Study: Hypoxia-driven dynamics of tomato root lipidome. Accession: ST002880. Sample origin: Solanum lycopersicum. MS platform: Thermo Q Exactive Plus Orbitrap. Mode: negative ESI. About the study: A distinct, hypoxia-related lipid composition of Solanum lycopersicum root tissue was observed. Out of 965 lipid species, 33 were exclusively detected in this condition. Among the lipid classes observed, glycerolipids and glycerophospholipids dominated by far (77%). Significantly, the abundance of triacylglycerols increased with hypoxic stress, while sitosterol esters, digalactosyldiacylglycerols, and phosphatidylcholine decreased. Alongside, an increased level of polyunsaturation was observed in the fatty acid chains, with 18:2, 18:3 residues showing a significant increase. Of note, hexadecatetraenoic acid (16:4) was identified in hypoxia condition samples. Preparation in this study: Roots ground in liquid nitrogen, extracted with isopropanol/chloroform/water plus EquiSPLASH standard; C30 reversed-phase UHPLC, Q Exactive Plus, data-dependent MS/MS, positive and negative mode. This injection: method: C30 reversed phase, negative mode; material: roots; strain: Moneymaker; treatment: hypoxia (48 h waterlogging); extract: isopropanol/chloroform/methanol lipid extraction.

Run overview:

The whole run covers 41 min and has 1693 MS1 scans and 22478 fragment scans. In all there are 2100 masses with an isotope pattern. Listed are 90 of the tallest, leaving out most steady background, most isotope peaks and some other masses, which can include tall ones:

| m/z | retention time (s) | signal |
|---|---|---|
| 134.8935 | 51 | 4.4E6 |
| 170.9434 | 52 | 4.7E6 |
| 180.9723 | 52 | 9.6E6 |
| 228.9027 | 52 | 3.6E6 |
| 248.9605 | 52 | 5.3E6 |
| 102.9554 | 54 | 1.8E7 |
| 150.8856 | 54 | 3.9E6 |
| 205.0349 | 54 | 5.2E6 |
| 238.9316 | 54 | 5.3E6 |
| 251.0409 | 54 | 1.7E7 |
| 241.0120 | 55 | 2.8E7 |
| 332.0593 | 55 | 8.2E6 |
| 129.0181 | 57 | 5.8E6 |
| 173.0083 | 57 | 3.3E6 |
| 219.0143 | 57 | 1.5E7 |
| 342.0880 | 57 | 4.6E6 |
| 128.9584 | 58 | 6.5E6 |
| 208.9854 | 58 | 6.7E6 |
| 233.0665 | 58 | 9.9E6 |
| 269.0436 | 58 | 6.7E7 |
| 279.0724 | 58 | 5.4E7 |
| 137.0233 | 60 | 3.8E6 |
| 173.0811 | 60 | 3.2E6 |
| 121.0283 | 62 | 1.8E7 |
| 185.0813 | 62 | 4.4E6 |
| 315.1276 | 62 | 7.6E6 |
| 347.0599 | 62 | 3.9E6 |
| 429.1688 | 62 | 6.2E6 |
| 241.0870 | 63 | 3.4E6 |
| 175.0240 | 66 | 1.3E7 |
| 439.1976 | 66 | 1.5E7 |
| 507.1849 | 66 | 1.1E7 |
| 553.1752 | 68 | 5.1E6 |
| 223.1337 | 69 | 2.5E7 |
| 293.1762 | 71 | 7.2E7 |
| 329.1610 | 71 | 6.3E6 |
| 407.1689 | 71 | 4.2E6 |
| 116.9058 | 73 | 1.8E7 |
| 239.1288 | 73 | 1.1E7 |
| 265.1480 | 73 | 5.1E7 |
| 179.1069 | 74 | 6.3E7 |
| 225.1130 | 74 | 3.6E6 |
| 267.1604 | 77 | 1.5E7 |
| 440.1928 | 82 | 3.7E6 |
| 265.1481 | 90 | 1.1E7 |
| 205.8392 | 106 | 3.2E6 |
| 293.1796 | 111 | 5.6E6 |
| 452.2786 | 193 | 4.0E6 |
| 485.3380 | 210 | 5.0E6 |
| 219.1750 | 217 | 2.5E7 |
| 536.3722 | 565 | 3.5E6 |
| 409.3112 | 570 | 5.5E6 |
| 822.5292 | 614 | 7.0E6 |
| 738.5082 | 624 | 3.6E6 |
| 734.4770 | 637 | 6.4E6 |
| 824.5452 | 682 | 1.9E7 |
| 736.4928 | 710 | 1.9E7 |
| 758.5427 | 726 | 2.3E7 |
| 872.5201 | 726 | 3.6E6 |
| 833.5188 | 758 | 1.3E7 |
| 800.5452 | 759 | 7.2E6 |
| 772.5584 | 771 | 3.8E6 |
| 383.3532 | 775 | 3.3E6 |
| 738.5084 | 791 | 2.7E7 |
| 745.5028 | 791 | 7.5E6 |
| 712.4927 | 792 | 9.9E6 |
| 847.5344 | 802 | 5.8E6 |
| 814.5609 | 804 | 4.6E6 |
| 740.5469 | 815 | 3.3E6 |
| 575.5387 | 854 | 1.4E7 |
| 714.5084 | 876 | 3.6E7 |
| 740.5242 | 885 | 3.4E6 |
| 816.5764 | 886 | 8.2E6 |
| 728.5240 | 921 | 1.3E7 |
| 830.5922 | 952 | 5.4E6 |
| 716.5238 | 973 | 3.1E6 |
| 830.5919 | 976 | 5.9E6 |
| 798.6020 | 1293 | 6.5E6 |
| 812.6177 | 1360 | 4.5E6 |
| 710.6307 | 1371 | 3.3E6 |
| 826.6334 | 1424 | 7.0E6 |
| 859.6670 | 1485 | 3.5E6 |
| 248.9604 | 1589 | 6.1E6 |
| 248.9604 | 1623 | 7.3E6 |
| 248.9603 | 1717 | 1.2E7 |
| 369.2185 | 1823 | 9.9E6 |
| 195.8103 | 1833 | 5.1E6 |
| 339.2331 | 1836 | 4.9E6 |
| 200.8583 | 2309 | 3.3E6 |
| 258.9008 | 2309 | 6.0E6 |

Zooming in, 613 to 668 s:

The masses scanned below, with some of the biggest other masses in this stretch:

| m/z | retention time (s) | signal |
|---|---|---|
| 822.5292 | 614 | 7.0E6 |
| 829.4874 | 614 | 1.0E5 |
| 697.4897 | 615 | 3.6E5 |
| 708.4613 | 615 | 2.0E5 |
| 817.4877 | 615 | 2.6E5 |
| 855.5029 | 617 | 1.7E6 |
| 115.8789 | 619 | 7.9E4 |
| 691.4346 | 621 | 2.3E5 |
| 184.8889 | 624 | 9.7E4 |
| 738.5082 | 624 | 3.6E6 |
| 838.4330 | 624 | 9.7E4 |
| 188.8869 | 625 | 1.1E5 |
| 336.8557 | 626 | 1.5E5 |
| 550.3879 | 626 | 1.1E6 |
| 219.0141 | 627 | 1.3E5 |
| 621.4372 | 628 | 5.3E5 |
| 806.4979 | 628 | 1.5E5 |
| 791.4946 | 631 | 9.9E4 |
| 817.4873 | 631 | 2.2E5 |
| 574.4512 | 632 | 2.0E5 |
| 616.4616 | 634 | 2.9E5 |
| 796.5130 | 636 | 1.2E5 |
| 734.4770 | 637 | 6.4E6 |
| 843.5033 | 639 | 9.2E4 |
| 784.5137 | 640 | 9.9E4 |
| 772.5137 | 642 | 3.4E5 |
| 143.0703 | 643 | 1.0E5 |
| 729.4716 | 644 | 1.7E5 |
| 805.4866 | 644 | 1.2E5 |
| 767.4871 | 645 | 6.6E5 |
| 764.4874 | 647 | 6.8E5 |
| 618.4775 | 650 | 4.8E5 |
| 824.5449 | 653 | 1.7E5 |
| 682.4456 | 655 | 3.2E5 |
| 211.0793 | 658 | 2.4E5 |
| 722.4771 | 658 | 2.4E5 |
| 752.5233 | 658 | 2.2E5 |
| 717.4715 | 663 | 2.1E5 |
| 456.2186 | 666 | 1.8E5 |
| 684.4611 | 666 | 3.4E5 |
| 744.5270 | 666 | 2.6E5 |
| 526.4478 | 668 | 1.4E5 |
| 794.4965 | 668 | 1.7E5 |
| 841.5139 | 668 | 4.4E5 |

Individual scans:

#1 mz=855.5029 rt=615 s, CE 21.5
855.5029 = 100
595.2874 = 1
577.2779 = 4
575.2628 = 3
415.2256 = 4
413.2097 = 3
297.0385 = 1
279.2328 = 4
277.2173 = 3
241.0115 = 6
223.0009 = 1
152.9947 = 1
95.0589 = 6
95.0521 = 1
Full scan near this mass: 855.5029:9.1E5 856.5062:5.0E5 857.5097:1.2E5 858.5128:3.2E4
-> The fragments point to phosphatidylinositol: PI 18:2_18:3, C45H77O13P, [M-H]-. Double-bond positions are not determined.
Peak formulas, by exact mass:
- 223.0009 C6H8O7P-
- 241.0115 C6H10O8P-
- 277.2173 C18H29O2-
- 279.2328 C18H31O2-
- 297.0385 C9H14O9P-
- 413.2097 C21H34O6P-
- 415.2256 C21H36O6P-
- 575.2628 C27H44O11P-
- 577.2779 C27H46O11P-
- 595.2874 C27H48O12P-
- 855.5029 precursor

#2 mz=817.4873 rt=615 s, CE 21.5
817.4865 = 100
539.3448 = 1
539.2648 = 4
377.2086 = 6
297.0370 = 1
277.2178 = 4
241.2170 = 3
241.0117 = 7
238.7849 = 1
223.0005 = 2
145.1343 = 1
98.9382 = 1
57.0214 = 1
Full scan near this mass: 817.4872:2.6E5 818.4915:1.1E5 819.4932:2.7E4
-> Lipid: PI 15:0_18:3 (C42H75O13P, [M-H]-).
Peak formulas, by exact mass:
- 223.0005 C6H8O7P-
- 241.0117 C6H10O8P-
- 241.2170 C15H29O2-
- 277.2178 C18H29O2-
- 377.2086 C18H34O6P-
- 817.4865 precursor

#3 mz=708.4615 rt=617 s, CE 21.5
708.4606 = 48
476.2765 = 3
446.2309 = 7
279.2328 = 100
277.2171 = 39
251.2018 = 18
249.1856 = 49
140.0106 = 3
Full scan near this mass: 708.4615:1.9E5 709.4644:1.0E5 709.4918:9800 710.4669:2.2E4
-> Lipid: PE 34:5 (C39H68NO8P, [M-H]-). Only the total of carbons and double bonds is known.
Peak formulas, by exact mass:
- 249.1856 C16H25O2-
- 251.2018 C16H27O2-
- 277.2171 C18H29O2-
- 279.2328 C18H31O2-
- 446.2309 C21H37NO7P-
- 708.4606 precursor

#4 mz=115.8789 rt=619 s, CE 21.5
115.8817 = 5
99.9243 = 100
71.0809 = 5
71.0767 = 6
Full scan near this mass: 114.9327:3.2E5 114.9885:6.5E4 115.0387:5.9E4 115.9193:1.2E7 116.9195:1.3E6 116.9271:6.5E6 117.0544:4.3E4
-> Reads as inorganic or metal-containing ion. This scan alone may not settle the call. The spectrum may be mixed.

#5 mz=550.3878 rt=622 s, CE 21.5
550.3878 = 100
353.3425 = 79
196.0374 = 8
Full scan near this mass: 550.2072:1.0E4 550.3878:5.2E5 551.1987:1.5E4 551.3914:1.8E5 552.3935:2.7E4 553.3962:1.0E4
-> A weak lead: LPE 23:0, C28H58NO7P, [M-H]-.
Peak formulas, by exact mass:
- 196.0374 C5H11NO5P-
- 353.3425 C23H45O2- loss of C5H12NO5P
- 550.3878 precursor

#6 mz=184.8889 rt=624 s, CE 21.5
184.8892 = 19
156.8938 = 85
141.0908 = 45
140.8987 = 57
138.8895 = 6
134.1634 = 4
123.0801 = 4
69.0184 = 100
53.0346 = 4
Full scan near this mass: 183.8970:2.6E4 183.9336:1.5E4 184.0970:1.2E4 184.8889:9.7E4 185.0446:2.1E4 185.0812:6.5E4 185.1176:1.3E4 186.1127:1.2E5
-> Precursor loses CO to 156.8938, CO2 to 140.8987. No confident formula. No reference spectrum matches. The spectrum may be mixed.

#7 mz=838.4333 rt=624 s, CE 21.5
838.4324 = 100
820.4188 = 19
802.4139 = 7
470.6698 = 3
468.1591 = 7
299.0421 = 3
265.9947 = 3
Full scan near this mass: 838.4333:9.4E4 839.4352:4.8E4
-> Likely salt cluster ion: H5O3Cl13Na11K2-.

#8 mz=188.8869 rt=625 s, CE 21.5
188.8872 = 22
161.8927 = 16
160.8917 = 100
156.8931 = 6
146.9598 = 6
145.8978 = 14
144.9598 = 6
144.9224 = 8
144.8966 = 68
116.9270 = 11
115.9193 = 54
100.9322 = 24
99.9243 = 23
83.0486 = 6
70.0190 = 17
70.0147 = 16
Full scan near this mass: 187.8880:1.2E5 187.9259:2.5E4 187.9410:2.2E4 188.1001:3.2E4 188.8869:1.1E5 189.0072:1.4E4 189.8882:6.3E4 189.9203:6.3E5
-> Reads as inorganic or metal-containing ion.

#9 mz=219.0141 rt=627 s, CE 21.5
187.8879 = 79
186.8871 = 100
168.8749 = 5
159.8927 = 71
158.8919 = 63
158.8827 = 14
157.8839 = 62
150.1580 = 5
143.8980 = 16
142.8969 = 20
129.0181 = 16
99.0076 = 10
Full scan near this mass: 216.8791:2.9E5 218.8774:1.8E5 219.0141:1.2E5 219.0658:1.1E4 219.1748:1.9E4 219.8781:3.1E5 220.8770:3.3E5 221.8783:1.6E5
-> Reads as inorganic or metal-containing ion. The spectrum may be mixed.

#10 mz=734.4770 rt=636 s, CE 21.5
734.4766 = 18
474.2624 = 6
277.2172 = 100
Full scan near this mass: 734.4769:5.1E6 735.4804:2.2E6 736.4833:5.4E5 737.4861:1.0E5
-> C41H69NO8P-; most likely C41H70NO8P as [M-H]-. No structure assigned. Likely class: Glycerophospholipids.
Peak formulas, by exact mass:
- 277.2172 C18H29O2-
- 474.2624 C23H41NO7P-
- 734.4766 precursor

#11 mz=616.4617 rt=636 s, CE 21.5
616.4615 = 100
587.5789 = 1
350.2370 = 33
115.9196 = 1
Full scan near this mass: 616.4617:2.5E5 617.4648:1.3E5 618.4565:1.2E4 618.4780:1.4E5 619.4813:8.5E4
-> Ranked ion formulas (unconfirmed): C34H66NO6S-, score 0.78. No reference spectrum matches.

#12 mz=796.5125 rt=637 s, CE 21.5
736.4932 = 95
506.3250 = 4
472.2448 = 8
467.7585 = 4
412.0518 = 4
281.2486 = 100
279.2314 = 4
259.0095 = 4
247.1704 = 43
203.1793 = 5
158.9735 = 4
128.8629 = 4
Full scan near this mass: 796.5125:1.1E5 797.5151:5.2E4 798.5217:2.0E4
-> Level 3: PC 16:4_18:1 | C42H74NO8P | [M+HCOO]-.
Peak formulas, by exact mass:
- 247.1704 C16H23O2-
- 281.2486 C18H33O2-
- 736.4932 C41H71NO8P- loss of C2H4O2

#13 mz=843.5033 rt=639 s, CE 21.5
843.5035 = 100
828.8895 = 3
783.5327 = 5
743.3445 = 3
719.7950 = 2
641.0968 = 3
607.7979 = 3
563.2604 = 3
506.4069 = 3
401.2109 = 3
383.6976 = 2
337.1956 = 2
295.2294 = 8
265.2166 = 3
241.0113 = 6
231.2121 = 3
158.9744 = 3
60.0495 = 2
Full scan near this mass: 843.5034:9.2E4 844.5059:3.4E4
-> Ion formula probably C44H76O13P-.

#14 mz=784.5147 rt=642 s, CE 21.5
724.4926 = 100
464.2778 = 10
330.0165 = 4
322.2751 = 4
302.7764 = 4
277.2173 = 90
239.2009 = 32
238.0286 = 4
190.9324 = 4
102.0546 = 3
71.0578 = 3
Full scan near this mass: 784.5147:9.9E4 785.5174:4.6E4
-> Level 3: PC 15:1_18:3 | C41H74NO8P | [M+HCOO]-.
Peak formulas, by exact mass:
- 239.2009 C15H27O2-
- 277.2173 C18H29O2-
- 464.2778 C22H43NO7P-
- 724.4926 C40H71NO8P- loss of C2H4O2

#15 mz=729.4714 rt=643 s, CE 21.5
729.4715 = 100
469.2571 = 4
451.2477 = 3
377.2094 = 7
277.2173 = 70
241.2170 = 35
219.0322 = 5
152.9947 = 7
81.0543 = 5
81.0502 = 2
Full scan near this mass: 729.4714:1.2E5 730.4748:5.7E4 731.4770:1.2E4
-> Level 3: PG 15:0_18:3 | C39H71O10P | [M-H]-.
Peak formulas, by exact mass:
- 241.2170 C15H29O2-
- 277.2173 C18H29O2-
- 377.2094 C18H34O6P-
- 451.2477 C21H40O8P-
- 469.2571 C21H42O9P-
- 729.4715 precursor

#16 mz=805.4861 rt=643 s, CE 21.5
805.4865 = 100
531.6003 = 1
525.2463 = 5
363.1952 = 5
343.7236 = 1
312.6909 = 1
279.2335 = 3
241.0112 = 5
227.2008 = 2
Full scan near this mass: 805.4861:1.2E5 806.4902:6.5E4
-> Level 3: PI 14:0_18:2 | C41H75O13P | [M-H]-.
Peak formulas, by exact mass:
- 227.2008 C14H27O2-
- 241.0112 C6H10O8P-
- 279.2335 C18H31O2-
- 525.2463 C23H42O11P-
- 805.4865 precursor

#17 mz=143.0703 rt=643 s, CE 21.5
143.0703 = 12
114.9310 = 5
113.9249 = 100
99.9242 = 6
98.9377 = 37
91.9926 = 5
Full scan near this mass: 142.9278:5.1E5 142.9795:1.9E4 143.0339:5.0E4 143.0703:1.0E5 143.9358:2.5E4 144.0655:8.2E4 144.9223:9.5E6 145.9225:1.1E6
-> Reads as inorganic or metal-containing ion. The spectrum may be mixed.

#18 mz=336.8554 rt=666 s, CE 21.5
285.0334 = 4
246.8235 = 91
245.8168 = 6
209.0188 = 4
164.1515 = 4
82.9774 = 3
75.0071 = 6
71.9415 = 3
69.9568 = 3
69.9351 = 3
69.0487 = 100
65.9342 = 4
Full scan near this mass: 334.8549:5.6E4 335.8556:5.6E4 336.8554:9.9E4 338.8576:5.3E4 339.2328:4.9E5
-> Reads as inorganic or metal-containing ion. This scan alone may not settle the call.

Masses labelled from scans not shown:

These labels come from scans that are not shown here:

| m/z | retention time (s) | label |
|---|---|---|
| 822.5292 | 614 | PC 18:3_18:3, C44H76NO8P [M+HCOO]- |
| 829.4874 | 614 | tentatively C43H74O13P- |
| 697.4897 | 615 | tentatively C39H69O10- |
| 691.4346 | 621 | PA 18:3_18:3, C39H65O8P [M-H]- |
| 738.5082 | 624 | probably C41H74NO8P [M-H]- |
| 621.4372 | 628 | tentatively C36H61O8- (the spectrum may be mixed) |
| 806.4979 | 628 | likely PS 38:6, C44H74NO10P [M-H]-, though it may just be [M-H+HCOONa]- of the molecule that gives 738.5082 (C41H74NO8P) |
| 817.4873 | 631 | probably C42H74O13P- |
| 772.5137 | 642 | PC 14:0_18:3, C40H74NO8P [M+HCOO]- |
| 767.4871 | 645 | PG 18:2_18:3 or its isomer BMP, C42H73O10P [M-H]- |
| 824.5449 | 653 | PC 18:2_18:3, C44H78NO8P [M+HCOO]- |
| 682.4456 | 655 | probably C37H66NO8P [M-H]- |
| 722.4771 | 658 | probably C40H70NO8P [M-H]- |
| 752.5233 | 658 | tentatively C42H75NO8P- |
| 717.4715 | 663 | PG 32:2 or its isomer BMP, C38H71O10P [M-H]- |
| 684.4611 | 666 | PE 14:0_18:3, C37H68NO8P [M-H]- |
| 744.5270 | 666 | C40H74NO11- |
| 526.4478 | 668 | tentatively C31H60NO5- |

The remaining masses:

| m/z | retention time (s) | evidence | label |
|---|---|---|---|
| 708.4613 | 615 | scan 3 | PE 34:5, C39H68NO8P [M-H]- |
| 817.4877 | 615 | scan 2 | PI 15:0_18:3, C42H75O13P [M-H]- |
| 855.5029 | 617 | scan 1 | PI 18:2_18:3, C45H77O13P [M-H]- |
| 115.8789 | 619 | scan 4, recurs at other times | probably an inorganic or metal-containing ion (perhaps background, or a peak's tail) |
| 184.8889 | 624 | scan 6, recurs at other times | not assigned (perhaps background, or a peak's tail) |
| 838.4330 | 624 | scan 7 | probably a salt cluster ion |
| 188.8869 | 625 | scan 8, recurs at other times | probably an inorganic or metal-containing ion (perhaps background, or a peak's tail) |
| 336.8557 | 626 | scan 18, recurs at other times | probably an inorganic or metal-containing ion (perhaps background, or a peak's tail) |
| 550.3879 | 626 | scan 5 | tentatively LPE 23:0, C28H58NO7P [M-H]- |
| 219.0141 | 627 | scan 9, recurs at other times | probably an inorganic or metal-containing ion (perhaps background, or a peak's tail) |
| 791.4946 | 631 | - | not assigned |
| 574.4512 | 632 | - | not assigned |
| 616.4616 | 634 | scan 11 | not assigned |
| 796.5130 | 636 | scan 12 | PC 16:4_18:1, C42H74NO8P [M+HCOO]- |
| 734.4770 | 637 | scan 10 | probably C41H70NO8P [M-H]- |
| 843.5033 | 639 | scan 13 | tentatively C44H76O13P- |
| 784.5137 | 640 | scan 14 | PC 15:1_18:3, C41H74NO8P [M+HCOO]- |
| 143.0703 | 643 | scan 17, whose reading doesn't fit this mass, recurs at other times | not assigned (perhaps background, or a peak's tail) |
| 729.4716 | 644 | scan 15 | PG 15:0_18:3 or its isomer BMP, C39H71O10P [M-H]- |
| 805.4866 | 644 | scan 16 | PI 14:0_18:2, C41H75O13P [M-H]- |
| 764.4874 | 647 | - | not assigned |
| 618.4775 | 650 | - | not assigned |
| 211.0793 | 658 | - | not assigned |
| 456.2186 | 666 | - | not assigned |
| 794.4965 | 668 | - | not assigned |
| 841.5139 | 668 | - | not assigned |